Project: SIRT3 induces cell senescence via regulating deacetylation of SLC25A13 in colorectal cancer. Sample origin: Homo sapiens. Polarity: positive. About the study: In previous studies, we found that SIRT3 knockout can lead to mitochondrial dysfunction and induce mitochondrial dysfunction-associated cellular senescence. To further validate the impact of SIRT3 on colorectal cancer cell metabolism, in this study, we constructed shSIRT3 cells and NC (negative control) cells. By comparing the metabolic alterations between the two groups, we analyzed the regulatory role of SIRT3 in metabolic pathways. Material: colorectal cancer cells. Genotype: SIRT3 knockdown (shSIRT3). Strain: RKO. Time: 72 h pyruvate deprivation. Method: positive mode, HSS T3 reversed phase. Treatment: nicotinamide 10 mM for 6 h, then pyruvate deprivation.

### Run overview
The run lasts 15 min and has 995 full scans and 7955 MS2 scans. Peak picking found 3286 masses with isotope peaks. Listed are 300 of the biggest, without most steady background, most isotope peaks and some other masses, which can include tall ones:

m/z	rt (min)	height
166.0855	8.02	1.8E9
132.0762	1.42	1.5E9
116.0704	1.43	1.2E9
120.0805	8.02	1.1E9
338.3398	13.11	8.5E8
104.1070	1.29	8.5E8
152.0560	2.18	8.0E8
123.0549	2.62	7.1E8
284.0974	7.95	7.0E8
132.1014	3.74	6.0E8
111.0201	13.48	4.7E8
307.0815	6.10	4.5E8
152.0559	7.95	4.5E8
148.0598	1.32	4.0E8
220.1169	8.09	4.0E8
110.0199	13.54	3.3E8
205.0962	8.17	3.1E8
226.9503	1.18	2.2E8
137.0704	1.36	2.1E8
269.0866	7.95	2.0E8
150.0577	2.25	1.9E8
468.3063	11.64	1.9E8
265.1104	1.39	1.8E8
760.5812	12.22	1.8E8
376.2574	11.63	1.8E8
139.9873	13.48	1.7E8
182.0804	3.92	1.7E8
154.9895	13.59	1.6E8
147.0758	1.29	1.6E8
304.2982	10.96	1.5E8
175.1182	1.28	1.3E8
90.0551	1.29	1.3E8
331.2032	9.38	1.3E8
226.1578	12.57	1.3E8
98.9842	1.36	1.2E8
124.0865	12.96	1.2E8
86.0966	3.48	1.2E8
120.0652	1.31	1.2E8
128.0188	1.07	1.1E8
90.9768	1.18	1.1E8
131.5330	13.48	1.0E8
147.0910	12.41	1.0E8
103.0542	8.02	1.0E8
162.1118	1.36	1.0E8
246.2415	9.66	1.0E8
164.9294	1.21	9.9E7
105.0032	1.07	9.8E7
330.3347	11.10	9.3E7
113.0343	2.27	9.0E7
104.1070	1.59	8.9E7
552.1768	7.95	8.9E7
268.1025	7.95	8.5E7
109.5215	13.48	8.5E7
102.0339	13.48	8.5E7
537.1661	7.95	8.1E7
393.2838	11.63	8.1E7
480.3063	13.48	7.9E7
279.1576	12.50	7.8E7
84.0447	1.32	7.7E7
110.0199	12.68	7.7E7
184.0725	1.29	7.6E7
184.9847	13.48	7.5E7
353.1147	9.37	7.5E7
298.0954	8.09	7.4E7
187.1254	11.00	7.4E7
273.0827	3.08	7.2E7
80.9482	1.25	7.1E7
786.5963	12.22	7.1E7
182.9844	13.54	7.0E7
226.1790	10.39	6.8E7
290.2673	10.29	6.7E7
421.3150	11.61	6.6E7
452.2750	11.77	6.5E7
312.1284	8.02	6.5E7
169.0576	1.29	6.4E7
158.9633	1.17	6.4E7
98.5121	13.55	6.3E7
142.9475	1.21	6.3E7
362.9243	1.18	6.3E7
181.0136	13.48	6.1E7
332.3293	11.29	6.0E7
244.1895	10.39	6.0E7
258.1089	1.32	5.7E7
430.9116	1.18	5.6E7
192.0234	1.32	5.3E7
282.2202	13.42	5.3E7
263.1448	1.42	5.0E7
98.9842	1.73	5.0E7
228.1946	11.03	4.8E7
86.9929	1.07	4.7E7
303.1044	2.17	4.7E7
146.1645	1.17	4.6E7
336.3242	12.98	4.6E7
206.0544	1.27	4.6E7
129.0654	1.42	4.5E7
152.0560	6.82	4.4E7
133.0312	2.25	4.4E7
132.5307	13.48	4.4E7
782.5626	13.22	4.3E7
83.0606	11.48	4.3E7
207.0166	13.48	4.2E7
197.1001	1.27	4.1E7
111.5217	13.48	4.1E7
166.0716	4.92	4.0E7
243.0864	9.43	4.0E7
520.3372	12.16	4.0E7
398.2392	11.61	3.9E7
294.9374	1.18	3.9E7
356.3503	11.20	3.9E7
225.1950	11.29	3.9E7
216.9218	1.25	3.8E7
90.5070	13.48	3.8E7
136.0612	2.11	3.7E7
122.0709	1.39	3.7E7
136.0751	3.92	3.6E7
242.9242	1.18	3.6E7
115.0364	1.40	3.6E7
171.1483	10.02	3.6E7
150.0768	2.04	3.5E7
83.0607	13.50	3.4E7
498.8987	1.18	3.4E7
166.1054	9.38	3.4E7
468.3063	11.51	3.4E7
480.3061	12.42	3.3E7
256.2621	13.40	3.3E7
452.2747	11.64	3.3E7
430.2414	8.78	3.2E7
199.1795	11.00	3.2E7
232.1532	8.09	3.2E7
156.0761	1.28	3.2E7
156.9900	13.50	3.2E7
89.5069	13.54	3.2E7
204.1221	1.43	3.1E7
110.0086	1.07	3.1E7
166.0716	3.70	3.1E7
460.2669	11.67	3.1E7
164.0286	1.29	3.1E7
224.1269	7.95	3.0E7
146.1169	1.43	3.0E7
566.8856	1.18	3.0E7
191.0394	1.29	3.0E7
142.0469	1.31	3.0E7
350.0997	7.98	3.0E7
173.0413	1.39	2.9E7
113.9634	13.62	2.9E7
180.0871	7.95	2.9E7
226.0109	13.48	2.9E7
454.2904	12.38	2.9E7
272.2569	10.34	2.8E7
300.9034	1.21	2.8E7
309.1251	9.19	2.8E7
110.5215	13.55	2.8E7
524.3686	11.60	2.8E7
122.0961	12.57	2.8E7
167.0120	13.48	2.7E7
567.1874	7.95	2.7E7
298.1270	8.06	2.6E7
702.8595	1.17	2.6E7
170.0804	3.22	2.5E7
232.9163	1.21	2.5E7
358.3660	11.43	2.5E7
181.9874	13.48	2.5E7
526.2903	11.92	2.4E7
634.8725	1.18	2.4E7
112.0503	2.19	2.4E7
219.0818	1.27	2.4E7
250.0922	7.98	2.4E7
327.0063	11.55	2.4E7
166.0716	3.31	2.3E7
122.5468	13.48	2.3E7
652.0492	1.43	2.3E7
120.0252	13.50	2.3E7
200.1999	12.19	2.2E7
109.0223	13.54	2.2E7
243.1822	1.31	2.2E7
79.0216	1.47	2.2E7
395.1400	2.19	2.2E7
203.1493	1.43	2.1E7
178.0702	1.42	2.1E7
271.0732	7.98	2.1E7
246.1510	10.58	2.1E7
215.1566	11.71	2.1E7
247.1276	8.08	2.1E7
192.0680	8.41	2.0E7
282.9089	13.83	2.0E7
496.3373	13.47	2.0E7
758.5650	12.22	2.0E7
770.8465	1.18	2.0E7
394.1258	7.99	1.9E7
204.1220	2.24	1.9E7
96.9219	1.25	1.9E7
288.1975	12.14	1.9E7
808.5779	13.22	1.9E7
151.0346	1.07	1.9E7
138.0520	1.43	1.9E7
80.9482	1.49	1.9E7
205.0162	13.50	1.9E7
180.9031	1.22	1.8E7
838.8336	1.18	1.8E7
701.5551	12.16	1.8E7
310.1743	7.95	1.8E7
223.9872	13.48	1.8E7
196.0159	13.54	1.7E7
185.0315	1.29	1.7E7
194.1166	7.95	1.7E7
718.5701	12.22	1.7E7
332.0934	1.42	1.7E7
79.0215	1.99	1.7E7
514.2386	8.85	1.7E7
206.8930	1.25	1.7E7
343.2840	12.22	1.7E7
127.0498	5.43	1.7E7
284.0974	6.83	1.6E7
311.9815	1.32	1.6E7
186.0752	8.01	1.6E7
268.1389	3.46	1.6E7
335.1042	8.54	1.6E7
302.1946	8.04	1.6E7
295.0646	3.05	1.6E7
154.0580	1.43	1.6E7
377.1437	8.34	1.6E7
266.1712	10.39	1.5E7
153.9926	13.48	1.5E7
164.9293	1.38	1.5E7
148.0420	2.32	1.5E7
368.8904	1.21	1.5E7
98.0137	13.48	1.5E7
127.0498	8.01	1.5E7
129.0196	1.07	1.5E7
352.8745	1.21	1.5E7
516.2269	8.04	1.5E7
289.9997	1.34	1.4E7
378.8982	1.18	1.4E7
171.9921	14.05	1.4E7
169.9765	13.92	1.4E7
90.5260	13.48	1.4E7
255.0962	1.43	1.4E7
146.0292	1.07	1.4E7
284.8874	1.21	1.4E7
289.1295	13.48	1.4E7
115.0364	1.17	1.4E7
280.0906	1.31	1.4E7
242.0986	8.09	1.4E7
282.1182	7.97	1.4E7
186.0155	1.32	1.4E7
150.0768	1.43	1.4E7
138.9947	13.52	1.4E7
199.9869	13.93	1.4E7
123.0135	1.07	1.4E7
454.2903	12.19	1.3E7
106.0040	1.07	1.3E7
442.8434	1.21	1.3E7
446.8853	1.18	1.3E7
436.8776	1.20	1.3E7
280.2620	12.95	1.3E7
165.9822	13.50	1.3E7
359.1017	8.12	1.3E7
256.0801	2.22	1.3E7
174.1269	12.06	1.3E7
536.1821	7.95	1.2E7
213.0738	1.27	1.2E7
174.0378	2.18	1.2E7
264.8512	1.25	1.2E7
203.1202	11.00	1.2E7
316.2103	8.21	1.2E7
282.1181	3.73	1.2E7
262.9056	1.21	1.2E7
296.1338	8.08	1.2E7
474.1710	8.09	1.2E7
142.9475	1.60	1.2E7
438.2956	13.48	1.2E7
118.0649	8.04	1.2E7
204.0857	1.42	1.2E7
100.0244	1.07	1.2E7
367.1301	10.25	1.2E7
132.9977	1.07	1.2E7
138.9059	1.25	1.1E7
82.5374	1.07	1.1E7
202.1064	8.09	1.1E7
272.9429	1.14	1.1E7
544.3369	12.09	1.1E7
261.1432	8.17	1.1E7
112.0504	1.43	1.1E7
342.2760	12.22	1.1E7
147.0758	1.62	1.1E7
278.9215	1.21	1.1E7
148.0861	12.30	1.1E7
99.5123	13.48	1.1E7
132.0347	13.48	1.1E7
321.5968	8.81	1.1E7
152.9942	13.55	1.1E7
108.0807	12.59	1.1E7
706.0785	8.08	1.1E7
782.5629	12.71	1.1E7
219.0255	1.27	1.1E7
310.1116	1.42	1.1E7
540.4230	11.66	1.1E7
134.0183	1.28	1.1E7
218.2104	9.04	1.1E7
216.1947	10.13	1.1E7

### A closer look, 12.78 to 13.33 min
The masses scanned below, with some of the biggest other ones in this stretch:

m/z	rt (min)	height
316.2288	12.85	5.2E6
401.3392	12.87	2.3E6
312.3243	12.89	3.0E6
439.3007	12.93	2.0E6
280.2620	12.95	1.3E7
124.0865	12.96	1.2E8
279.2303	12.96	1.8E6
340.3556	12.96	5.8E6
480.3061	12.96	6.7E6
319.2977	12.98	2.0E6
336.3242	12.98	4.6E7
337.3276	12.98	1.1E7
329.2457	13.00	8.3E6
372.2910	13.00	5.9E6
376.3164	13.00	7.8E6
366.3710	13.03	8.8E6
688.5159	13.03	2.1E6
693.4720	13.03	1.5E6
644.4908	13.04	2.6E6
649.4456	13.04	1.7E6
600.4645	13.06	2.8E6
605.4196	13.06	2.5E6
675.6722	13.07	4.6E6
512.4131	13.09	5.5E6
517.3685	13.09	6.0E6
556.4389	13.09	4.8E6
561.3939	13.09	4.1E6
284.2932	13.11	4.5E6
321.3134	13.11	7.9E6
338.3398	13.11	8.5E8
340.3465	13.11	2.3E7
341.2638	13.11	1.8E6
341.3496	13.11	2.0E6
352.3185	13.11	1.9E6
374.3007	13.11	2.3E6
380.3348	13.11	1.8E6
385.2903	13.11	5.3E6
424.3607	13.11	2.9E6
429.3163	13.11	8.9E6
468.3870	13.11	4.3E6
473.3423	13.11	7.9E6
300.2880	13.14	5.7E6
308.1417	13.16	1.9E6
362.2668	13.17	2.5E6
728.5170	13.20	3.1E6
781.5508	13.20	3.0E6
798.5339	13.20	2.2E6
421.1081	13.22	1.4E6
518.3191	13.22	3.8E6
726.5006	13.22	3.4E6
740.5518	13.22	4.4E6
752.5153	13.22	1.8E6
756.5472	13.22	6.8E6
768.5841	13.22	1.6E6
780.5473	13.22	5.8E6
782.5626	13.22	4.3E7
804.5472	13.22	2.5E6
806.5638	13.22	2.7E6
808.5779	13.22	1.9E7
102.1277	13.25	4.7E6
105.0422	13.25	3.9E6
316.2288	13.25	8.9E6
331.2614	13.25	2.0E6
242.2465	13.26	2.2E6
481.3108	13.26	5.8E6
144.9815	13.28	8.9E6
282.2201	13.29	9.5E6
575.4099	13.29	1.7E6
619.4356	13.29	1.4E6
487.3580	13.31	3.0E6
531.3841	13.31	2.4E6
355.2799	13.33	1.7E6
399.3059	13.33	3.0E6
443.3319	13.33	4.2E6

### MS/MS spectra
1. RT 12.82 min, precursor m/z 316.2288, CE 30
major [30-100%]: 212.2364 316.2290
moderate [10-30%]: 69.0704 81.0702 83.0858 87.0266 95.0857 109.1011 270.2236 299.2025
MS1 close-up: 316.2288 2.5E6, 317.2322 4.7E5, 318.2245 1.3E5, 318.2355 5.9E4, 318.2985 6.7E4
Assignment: C17H34NO2S+; most likely C17H33NO2S as [M+H]+. No structure assigned. Class: Carboxylic acids and derivatives.
Fragment ions:
  69.0704 C5H9+
  81.0702 C6H9+
  83.0858 C6H11+
  87.0266 C4H7S+
  95.0857 C7H11+
  109.1011 C8H13+
  212.2364 C14H30N+
  316.2290 precursor
Structure candidates for C17H33NO2S [M+H]+, most likely first:
  2-tridecyl-1,3-thiazolidine-4-carboxylic acid, CCCCCCCCCCCCCC1NC(C(=O)O)CS1 42%
  not listed 58%

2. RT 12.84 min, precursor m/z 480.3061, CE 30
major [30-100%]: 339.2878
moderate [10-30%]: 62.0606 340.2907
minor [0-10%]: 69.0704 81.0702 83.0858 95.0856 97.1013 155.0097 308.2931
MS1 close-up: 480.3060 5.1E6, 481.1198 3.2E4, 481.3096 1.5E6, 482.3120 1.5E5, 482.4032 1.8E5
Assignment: Fragments are those of a lysophosphatidylethanolamine. Mass fits LPE 18:1, C23H46NO7P, as [M+H]+.
Fragment ions:
  62.0606 C2H8NO+
  69.0704 C5H9+
  81.0702 C6H9+
  83.0858 C6H11+
  95.0856 C7H11+
  97.1013 C7H13+
  155.0097 C3H8O5P+
  339.2878 C21H39O3+

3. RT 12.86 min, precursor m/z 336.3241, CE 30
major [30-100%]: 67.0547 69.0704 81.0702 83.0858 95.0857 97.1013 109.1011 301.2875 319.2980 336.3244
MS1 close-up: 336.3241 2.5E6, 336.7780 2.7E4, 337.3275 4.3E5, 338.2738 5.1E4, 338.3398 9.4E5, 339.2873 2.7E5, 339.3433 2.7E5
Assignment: C22H42NO+; most likely C22H41NO as [M+H]+. No structure assigned.
Fragment ions:
  67.0547 C5H7+
  69.0704 C5H9+
  81.0702 C6H9+
  83.0858 C6H11+
  95.0857 C7H11+
  97.1013 C7H13+
  109.1011 C8H13+
  301.2875 C22H37+
  319.2980 C22H39O+
  336.3244 precursor

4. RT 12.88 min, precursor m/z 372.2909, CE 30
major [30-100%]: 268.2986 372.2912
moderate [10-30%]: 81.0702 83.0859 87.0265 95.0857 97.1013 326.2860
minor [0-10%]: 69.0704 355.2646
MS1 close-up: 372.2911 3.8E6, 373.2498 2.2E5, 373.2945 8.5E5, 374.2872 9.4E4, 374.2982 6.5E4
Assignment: C21H42NO2S+; most likely C21H41NO2S as [M+H]+. No structure assigned. Class: Carboxylic acids and derivatives.
Fragment ions:
  69.0704 C5H9+
  81.0702 C6H9+
  83.0859 C6H11+
  87.0265 C4H7S+
  95.0857 C7H11+
  97.1013 C7H13+
  268.2986 C18H38N+
  326.2860 C20H40NS+
  372.2912 precursor
Structure candidates for C21H41NO2S [M+H]+, most likely first:
  CCCCCCCCCCCCCCCCCC1NC(C(=O)O)CS1 (in silico) 20%
  not listed 80%

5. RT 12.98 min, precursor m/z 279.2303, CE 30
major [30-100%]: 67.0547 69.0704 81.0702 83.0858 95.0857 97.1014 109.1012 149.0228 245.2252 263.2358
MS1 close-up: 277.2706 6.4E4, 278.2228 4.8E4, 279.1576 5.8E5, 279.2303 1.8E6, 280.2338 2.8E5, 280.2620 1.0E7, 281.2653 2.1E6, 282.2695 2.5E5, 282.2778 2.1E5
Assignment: The ion is C18H31O2+. Class: Fatty Acyls.
Fragment ions:
  67.0547 C5H7+
  69.0704 C5H9+
  81.0702 C6H9+
  83.0858 C6H11+
  95.0857 C7H11+
  97.1014 C7H13+
  109.1012 C8H13+

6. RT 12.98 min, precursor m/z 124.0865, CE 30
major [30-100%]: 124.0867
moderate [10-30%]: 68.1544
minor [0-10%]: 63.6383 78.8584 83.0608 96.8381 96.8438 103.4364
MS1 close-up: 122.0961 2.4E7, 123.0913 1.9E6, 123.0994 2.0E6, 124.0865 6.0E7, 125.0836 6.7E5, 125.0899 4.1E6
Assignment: The ion is C6H10N3+. This scan alone may not settle the call.

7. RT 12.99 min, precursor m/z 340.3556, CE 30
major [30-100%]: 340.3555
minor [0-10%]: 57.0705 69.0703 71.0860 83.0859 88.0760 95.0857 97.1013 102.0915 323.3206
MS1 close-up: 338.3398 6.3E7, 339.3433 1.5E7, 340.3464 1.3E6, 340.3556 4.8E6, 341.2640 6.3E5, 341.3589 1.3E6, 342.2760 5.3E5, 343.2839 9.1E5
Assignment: C22H46NO+; most likely C22H45NO as [M+H]+. No structure assigned.
Fragment ions:
  57.0705 C4H9+
  69.0703 C5H9+
  71.0860 C5H11+
  83.0859 C6H11+
  88.0760 C4H10NO+
  95.0857 C7H11+
  97.1013 C7H13+
  102.0915 C5H12NO+
  340.3555 precursor
Structure candidates for C22H45NO [M+H]+, most likely first:
  Docosanamide, CCCCCCCCCCCCCCCCCCCCCC(N)=O 23%
  not listed 77%

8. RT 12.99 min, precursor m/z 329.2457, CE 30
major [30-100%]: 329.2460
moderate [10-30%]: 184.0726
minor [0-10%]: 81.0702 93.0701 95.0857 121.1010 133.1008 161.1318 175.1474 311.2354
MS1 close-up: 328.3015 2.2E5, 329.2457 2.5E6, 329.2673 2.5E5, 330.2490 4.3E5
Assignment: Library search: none. Formula: undetermined. Losses from the precursor: H2O to 311.2354. Small ions: 161.1318 C12H17+, 133.1008 C10H13+, 121.1010 C9H13+, 95.0857 C7H11+, 93.0701 C7H9+, 81.0702 C6H9+.

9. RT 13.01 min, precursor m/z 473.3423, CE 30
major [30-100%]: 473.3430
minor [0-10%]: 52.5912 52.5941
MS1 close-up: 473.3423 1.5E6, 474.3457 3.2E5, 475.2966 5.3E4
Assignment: Tentative composition C24H50NaO7+. This ion alone may not settle the call.

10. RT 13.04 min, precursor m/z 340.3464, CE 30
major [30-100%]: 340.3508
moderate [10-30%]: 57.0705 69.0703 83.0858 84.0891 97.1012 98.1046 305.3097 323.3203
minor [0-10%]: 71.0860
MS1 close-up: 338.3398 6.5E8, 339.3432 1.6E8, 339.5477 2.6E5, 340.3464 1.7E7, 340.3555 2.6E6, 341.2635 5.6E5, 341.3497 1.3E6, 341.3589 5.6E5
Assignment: Tentative composition C22H44NO+. The selected precursor is its M+2 isotope peak.

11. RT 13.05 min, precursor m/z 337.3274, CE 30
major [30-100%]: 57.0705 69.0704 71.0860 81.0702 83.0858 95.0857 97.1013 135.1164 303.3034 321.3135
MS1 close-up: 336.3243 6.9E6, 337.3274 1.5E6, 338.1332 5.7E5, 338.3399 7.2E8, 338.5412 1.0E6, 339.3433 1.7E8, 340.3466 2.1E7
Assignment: Probably FA 22:2 amide, C22H41NO, as [M+H]+. The selected precursor is its M+1 isotope peak.

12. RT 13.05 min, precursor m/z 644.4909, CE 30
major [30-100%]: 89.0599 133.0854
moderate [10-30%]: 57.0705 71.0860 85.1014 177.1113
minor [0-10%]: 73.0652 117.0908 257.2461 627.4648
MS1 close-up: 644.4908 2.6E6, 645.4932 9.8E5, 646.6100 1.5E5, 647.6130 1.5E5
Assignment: Tentatively CCCCCCCCCCCCOCCOCCOCCOCCOCCOCCOCCOCCOCCOCCO or a related isomer (C32H66O11, [M+NH4]+). Class: Organooxygen compounds.
Fragment ions:
  57.0705 C4H9+
  71.0860 C5H11+
  73.0652 C4H9O+
  85.1014 C6H13+
  89.0599 C4H9O2+
  117.0908 C6H13O2+
  133.0854 C6H13O3+
  177.1113 C8H17O4+
  627.4648 C32H67O11+

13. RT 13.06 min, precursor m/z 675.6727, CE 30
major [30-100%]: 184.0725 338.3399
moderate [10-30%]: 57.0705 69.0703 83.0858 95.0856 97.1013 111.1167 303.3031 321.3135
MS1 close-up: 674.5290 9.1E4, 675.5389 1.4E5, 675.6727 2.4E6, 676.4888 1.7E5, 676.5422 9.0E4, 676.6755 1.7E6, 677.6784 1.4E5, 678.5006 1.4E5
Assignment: The ion at 338.3399 would be the monomer if this is a proton-bound dimer. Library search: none. Formula: undetermined. Small ions: 111.1167 C8H15+, 97.1013 C7H13+, 95.0856 C7H11+, 83.0858 C6H11+, 69.0703 C5H9+.

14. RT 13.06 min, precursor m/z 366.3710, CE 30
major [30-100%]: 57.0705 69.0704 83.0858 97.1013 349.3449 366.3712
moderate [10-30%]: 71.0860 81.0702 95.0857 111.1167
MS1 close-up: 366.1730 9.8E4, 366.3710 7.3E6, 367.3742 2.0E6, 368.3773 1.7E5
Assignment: C24H48NO+; most likely C24H47NO as [M+H]+. No structure assigned. Class: Fatty Acyls.
Fragment ions:
  57.0705 C4H9+
  69.0704 C5H9+
  71.0860 C5H11+
  81.0702 C6H9+
  83.0858 C6H11+
  95.0857 C7H11+
  97.1013 C7H13+
  111.1167 C8H15+
  349.3449 C24H45O+
  366.3712 precursor

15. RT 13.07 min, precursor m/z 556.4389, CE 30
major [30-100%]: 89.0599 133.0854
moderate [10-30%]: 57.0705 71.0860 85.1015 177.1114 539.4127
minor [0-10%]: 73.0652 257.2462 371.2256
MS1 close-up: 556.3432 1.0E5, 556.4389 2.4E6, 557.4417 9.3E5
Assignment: [M+NH4]+ of C28H58O9; probably Octaethylene glycol monododecyl ether, CCCCCCCCCCCCOCCOCCOCCOCCOCCOCCOCCOCCO or a near isomer. Class: Organooxygen compounds.
Fragment ions:
  57.0705 C4H9+
  71.0860 C5H11+
  73.0652 C4H9O+
  85.1015 C6H13+
  89.0599 C4H9O2+
  133.0854 C6H13O3+
  177.1114 C8H17O4+
  257.2462 C16H33O2+
  539.4127 C28H59O9+

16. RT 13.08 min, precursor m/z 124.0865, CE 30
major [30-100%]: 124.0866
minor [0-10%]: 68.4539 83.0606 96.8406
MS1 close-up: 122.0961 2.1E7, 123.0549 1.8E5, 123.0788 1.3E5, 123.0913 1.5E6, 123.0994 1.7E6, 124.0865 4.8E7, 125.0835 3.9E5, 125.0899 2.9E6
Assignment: The ion is C6H10N3+. This scan alone may not settle the call.

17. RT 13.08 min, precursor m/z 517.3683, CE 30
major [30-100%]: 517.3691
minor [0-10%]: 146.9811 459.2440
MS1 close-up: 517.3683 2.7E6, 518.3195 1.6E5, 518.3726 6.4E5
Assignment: The ion is C26H54NaO8+. This ion alone may not settle the call.

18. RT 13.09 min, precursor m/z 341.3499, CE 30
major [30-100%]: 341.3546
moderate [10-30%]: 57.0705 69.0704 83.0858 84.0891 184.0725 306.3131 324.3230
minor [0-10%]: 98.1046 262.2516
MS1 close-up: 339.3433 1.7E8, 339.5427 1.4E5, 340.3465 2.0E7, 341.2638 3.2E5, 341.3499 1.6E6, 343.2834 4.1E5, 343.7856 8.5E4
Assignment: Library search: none. Formula: undetermined. Losses from the precursor: H2O + NH3 to 306.3131. Small ions: 83.0858 C6H11+, 69.0704 C5H9+.

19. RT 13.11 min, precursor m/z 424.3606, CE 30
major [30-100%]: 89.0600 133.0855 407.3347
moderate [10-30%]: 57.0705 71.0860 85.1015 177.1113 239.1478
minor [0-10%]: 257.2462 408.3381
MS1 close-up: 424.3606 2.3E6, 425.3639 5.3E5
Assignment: [M+NH4]+ of C22H46O6; probably Laureth-5, CCCCCCCCCCCCOCCOCCOCCOCCOCCO or a near isomer. Class: Organooxygen compounds.
Fragment ions:
  57.0705 C4H9+
  71.0860 C5H11+
  85.1015 C6H13+
  239.1478 C10H23O6+
  407.3347 C22H47O6+

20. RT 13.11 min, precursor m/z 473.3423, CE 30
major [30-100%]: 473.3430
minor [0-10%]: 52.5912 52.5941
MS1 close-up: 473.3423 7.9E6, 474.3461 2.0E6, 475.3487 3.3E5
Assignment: The ion is C24H50NaO7+. This ion alone may not settle the call.

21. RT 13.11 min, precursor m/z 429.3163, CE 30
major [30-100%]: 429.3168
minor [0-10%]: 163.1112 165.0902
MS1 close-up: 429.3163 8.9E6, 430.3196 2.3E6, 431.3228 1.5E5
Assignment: Comes out with scan 19, and the two masses fit one molecule, C22H46O6, as [M+NH4]+ there and [M+Na]+ here. [M+Na]+ of C22H46O6; probably Laureth-5, CCCCCCCCCCCCOCCOCCOCCOCCOCCO or a near isomer. Class: Organooxygen compounds. This ion alone may not settle the call.
Fragment ions:
  163.1112 C11H15O+
  165.0902 C10H13O2+
  429.3168 precursor

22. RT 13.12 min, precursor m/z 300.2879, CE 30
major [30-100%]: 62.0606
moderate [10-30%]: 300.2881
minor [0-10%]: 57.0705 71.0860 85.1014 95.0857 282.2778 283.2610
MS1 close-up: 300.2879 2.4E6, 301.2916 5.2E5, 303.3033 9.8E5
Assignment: [M+H]+ of C18H37NO2; probably Palmitoylethanolamide, CCCCCCCCCCCCCCCC(=O)NCCO or a near isomer. Class: Organonitrogen compounds.
Fragment ions:
  57.0705 C4H9+
  62.0606 C2H8NO+
  71.0860 C5H11+
  282.2778 C18H36NO+
  300.2881 precursor

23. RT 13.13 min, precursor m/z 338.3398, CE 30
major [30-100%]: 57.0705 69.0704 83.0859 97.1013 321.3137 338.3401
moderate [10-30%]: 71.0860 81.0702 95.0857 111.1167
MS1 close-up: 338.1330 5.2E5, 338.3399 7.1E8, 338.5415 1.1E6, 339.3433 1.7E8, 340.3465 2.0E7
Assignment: C22H44NO+; most likely C22H43NO as [M+H]+. No structure assigned. Class: Fatty Acyls.
Fragment ions:
  57.0705 C4H9+
  69.0704 C5H9+
  71.0860 C5H11+
  81.0702 C6H9+
  83.0859 C6H11+
  95.0857 C7H11+
  97.1013 C7H13+
  111.1167 C8H15+
  321.3137 C22H41O+
  338.3401 precursor

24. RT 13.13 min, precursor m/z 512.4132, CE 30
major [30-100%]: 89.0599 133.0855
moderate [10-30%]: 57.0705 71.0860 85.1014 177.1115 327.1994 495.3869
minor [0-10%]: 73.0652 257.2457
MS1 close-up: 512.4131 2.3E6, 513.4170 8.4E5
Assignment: Tentatively Dodecylheptaglycol, CCCCCCCCCCCCOCCOCCOCCOCCOCCOCCOCCO or a related isomer (C26H54O8, [M+NH4]+). Class: Organooxygen compounds.
Fragment ions:
  57.0705 C4H9+
  71.0860 C5H11+
  73.0652 C4H9O+
  85.1014 C6H13+
  89.0599 C4H9O2+
  133.0855 C6H13O3+
  177.1115 C8H17O4+
  495.3869 C26H55O8+

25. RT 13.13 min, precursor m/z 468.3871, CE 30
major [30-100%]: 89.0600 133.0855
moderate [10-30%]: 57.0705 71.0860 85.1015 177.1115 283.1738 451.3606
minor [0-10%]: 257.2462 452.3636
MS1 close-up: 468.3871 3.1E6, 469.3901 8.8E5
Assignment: Tentatively Hexaethylene glycol monododecyl ether, CCCCCCCCCCCCOCCOCCOCCOCCOCCOCCO or a related isomer (C24H50O7, [M+NH4]+). Class: Organooxygen compounds.
Fragment ions:
  57.0705 C4H9+
  71.0860 C5H11+
  85.1015 C6H13+
  257.2462 C16H33O2+
  283.1738 C12H27O7+

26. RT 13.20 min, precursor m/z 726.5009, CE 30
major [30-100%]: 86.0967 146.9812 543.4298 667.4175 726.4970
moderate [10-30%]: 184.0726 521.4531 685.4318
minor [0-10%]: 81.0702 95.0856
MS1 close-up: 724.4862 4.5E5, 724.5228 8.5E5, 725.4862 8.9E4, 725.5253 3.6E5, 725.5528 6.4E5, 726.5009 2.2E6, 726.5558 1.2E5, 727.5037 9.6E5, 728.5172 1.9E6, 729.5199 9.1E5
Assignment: Lipid PC 30:1 (C38H74NO8P, [M+Na]+); chains and positions are not fixed.
Fragment ions:
  81.0702 C6H9+
  86.0967 C5H12N+
  95.0856 C7H11+
  146.9812 C2H5NaO4P+
  521.4531 C31H62NaO4+
  726.4970 precursor

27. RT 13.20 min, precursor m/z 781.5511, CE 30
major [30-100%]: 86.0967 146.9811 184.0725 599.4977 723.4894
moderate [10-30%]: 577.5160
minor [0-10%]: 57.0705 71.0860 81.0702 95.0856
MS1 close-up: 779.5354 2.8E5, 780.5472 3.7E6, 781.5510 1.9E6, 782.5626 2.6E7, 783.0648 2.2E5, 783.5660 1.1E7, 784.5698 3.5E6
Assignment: Probably PC 34:2, C42H80NO8P, as [M+Na]+. The selected precursor is its M+1 isotope peak.

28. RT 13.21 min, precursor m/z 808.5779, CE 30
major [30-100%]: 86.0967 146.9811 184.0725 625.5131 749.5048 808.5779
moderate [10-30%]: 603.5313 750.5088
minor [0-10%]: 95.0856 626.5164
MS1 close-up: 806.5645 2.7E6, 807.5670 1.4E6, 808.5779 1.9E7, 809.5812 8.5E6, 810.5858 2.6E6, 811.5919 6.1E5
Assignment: C44H84NNaO8P+; most likely C44H84NO8P as [M+Na]+. No structure assigned. Class: Glycerophospholipids.
Fragment ions:
  86.0967 C5H12N+
  95.0856 C7H11+
  146.9811 C2H5NaO4P+
  603.5313 C37H72NaO4+
  808.5779 precursor

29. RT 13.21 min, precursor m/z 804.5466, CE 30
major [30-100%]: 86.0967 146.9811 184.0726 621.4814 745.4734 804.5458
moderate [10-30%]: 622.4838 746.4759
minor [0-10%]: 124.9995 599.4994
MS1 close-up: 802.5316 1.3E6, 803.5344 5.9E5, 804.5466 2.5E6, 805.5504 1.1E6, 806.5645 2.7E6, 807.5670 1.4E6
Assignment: Tentative composition C44H80NNaO8P+. Class: Glycerophospholipids.
Fragment ions:
  86.0967 C5H12N+
  146.9811 C2H5NaO4P+
  599.4994 C37H68NaO4+
  804.5458 precursor

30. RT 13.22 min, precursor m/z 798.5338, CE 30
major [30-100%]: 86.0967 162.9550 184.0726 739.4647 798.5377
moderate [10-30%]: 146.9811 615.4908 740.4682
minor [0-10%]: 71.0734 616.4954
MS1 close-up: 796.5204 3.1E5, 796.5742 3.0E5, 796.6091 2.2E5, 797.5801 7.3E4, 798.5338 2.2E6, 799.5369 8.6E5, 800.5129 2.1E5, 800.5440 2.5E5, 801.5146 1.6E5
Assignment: C42H82KNO8P+; most likely C42H82NO8P as [M+K]+. No structure assigned. Class: Glycerophospholipids.
Fragment ions:
  86.0967 C5H12N+
  162.9550 C2H5KO4P+
  739.4647 C39H73KO8P+
  798.5377 precursor

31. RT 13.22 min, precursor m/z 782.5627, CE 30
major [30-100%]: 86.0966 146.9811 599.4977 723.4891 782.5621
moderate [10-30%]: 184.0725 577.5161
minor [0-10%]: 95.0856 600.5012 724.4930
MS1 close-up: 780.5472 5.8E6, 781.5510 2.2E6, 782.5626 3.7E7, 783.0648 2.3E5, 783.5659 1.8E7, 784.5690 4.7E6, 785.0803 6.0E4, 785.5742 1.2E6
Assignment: Elutes with scan 30, and together they fit one molecule, C42H82NO8P, as [M+K]+ there and [M+Na]+ here. Lipid PC 34:1 (C42H82NO8P, [M+Na]+); chains and positions are not fixed.
Fragment ions:
  86.0966 C5H12N+
  95.0856 C7H11+
  146.9811 C2H5NaO4P+
  577.5161 C35H70NaO4+
  782.5621 precursor

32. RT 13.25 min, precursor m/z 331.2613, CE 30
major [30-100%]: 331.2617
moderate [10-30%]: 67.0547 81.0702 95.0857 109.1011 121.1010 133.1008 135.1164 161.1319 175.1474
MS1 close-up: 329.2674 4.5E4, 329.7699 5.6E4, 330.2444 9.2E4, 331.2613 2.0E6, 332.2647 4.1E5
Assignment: A weak lead: FA 22:4;O, C22H36O3, [M+H-H2O]+.
Fragment ions:
  67.0547 C5H7+
  81.0702 C6H9+
  95.0857 C7H11+
  109.1011 C8H13+
  121.1010 C9H13+
  133.1008 C10H13+
  135.1164 C10H15+
  161.1319 C12H17+
  175.1474 C13H19+
  331.2617 precursor

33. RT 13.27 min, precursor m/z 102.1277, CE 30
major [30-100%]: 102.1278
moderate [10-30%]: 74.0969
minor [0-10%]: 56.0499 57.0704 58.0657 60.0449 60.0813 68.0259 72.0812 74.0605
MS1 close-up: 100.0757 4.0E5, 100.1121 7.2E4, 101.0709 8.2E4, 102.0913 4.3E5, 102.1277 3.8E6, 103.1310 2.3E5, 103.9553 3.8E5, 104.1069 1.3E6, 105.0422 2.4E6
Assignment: Likely Triethylamine, CCN(CC)CC (C6H15N, [M+H]+). Class: Organonitrogen compounds.
Fragment ions:
  57.0704 C4H9+
  58.0657 C3H8N+
  60.0813 C3H10N+
  72.0812 C4H10N+
  74.0969 C4H12N+
  102.1278 precursor
Structure candidates for C6H15N [M+H]+, most likely first:
  Triethylamine, CCN(CC)CC 76%
  not listed 24%

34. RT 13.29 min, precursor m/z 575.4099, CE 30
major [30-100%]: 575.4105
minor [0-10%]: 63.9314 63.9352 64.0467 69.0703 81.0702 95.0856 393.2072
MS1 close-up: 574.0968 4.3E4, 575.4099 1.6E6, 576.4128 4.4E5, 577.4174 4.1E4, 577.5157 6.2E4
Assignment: The ion is C29H60NaO9+. This ion alone may not settle the call.

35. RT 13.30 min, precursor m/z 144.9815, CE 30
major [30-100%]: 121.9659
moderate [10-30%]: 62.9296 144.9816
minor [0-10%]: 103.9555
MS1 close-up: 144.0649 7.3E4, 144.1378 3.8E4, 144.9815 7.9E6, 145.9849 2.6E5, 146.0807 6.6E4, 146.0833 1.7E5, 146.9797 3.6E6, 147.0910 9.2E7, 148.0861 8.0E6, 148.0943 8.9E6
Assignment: Likely inorganic or metal-containing ion.

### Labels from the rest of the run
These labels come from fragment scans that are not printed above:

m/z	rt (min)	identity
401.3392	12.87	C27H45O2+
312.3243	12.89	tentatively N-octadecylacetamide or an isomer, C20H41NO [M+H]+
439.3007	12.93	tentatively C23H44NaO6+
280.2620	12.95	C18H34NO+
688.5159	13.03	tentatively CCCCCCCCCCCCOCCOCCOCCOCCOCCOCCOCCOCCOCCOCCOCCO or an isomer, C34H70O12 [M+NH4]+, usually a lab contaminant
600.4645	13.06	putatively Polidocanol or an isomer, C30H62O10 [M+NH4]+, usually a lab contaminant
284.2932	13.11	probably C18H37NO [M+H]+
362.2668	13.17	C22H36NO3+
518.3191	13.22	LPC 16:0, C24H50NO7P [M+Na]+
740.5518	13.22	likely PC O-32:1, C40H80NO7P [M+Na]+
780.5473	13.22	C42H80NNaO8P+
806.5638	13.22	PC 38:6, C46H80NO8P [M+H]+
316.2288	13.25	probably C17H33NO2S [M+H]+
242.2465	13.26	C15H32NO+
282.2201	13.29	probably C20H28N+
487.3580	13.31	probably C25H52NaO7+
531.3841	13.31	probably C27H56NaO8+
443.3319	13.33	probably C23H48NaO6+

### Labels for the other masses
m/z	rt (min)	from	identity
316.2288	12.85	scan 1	probably C17H33NO2S [M+H]+
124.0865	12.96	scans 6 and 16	probably C6H10N3+
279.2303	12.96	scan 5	C18H31O2+
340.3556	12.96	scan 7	probably C22H45NO [M+H]+
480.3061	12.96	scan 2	LPE 18:1, C23H46NO7P [M+H]+
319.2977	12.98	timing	probably [M+H-NH3]+ of the molecule that gives 336.3242 (C22H41NO)
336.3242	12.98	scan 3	probably C22H41NO [M+H]+
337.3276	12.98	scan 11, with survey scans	probably an isotope peak of 336.3242
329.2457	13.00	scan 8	unknown
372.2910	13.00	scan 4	probably C21H41NO2S [M+H]+
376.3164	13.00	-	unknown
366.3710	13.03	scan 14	probably C24H47NO [M+H]+
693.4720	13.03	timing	probably [M+Na]+ of the molecule that gives 688.5159 (C34H70O12), usually a lab contaminant
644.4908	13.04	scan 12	tentatively CCCCCCCCCCCCOCCOCCOCCOCCOCCOCCOCCOCCOCCOCCO or an isomer, C32H66O11 [M+NH4]+, usually a lab contaminant
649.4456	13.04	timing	probably [M+Na]+ of the molecule that gives 644.4908 (tentatively CCCCCCCCCCCCOCCOCCOCCOCCOCCOCCOCCOCCOCCOCCO or an isomer), usually a lab contaminant
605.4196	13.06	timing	probably [M+Na]+ of the molecule that gives 600.4645 (putatively Polidocanol or an isomer), usually a lab contaminant
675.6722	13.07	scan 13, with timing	probably [2M+H]+ of the molecule that gives 338.3398 (C22H43NO)
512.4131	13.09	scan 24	tentatively Dodecylheptaglycol or an isomer, C26H54O8 [M+NH4]+, usually a lab contaminant
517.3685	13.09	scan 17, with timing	probably [M+Na]+ of the molecule that gives 512.4131 (tentatively Dodecylheptaglycol or an isomer), usually a lab contaminant
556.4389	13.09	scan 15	likely Octaethylene glycol monododecyl ether or an isomer, C28H58O9 [M+NH4]+, usually a lab contaminant
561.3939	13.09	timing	probably [M+Na]+ of the molecule that gives 556.4389 (likely Octaethylene glycol monododecyl ether or an isomer), usually a lab contaminant
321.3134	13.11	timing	probably [M+H-NH3]+ of the molecule that gives 338.3398 (C22H43NO)
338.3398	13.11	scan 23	probably C22H43NO [M+H]+
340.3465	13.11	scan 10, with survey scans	probably an isotope peak of 338.3398
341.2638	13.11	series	likely an ethoxylated polymer, one of a series 44.026 Da apart in neutral mass
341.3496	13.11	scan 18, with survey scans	probably an isotope peak of 338.3398
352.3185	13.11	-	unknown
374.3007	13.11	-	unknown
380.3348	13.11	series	likely an ethoxylated polymer, one of a series 44.026 Da apart in neutral mass
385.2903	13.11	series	likely an ethoxylated polymer, one of a series 44.026 Da apart in neutral mass
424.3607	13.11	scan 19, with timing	probably [M+NH4]+ of the molecule that gives 429.3163 (likely Laureth-5 or an isomer), usually a lab contaminant
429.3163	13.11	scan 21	likely Laureth-5 or an isomer, C22H46O6 [M+Na]+, usually a lab contaminant
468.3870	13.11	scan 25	tentatively Hexaethylene glycol monododecyl ether or an isomer, C24H50O7 [M+NH4]+, usually a lab contaminant
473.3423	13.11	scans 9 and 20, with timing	probably [M+Na]+ of the molecule that gives 468.3870 (tentatively Hexaethylene glycol monododecyl ether or an isomer), usually a lab contaminant
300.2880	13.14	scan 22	likely Palmitoylethanolamide or an isomer, C18H37NO2 [M+H]+
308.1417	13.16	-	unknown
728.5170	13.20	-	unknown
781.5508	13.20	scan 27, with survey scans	probably an isotope peak of 780.5473
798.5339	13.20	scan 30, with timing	probably [M+K]+ of the molecule that gives 782.5626 (PC 34:1)
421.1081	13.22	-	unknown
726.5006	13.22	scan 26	PC 30:1, C38H74NO8P [M+Na]+
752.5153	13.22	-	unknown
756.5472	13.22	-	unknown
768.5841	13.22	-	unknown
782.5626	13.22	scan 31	PC 34:1, C42H82NO8P [M+Na]+
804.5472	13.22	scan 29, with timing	tentatively C44H80NNaO8P+, though it may just be [M+2Na-H]+ of the molecule that gives 782.5626 (PC 34:1)
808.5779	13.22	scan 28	probably C44H84NO8P [M+Na]+
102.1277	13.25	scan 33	likely Triethylamine, C6H15N [M+H]+, usually a lab contaminant
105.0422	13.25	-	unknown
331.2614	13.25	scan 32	tentatively FA 22:4;O, C22H36O3 [M+H-H2O]+
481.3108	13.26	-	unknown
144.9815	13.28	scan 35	probably an inorganic or metal-containing ion
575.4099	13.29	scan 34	probably C29H60NaO9+
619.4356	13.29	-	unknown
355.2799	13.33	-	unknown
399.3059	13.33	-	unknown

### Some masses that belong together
- At 12.98 min, 2 masses probably come from one molecule, C22H41NO: 336.3242 [M+H]+ and 319.2977 [M+H-NH3]+.
- At 13.03 min, 2 masses probably come from one molecule, tentatively CCCCCCCCCCCCOCCOCCOCCOCCOCCOCCOCCOCCOCCOCCOCCO or an isomer (C34H70O12), usually a lab contaminant: 688.5159 [M+NH4]+ and 693.4720 [M+Na]+.
- At 13.04 min, 2 masses probably come from one molecule, tentatively CCCCCCCCCCCCOCCOCCOCCOCCOCCOCCOCCOCCOCCOCCO or an isomer (C32H66O11), usually a lab contaminant: 644.4908 [M+NH4]+ and 649.4456 [M+Na]+.
- At 13.06 min, 2 masses probably come from one molecule, putatively Polidocanol or an isomer (C30H62O10), usually a lab contaminant: 600.4645 [M+NH4]+ and 605.4196 [M+Na]+.
- At 13.09 min, 2 masses probably come from one molecule, likely Octaethylene glycol monododecyl ether or an isomer (C28H58O9), usually a lab contaminant: 556.4389 [M+NH4]+ and 561.3939 [M+Na]+.
- At 13.09 min, 2 masses probably come from one molecule, tentatively Dodecylheptaglycol or an isomer (C26H54O8), usually a lab contaminant: 512.4131 [M+NH4]+ and 517.3685 [M+Na]+.
- At 13.11 min, 2 masses probably come from one molecule, likely Laureth-5 or an isomer (C22H46O6), usually a lab contaminant: 429.3163 [M+Na]+ and 424.3607 [M+NH4]+.
- At 13.11 min, 2 masses probably come from one molecule, tentatively Hexaethylene glycol monododecyl ether or an isomer (C24H50O7), usually a lab contaminant: 468.3870 [M+NH4]+ and 473.3423 [M+Na]+.
- At 13.11 min, 3 masses probably come from one molecule, C22H43NO: 338.3398 [M+H]+, 675.6722 [2M+H]+ and 321.3134 [M+H-NH3]+.
- At 13.22 min, 2 masses probably come from one molecule, PC 34:1 (C42H82NO8P): 782.5626 [M+Na]+ and 798.5339 [M+K]+.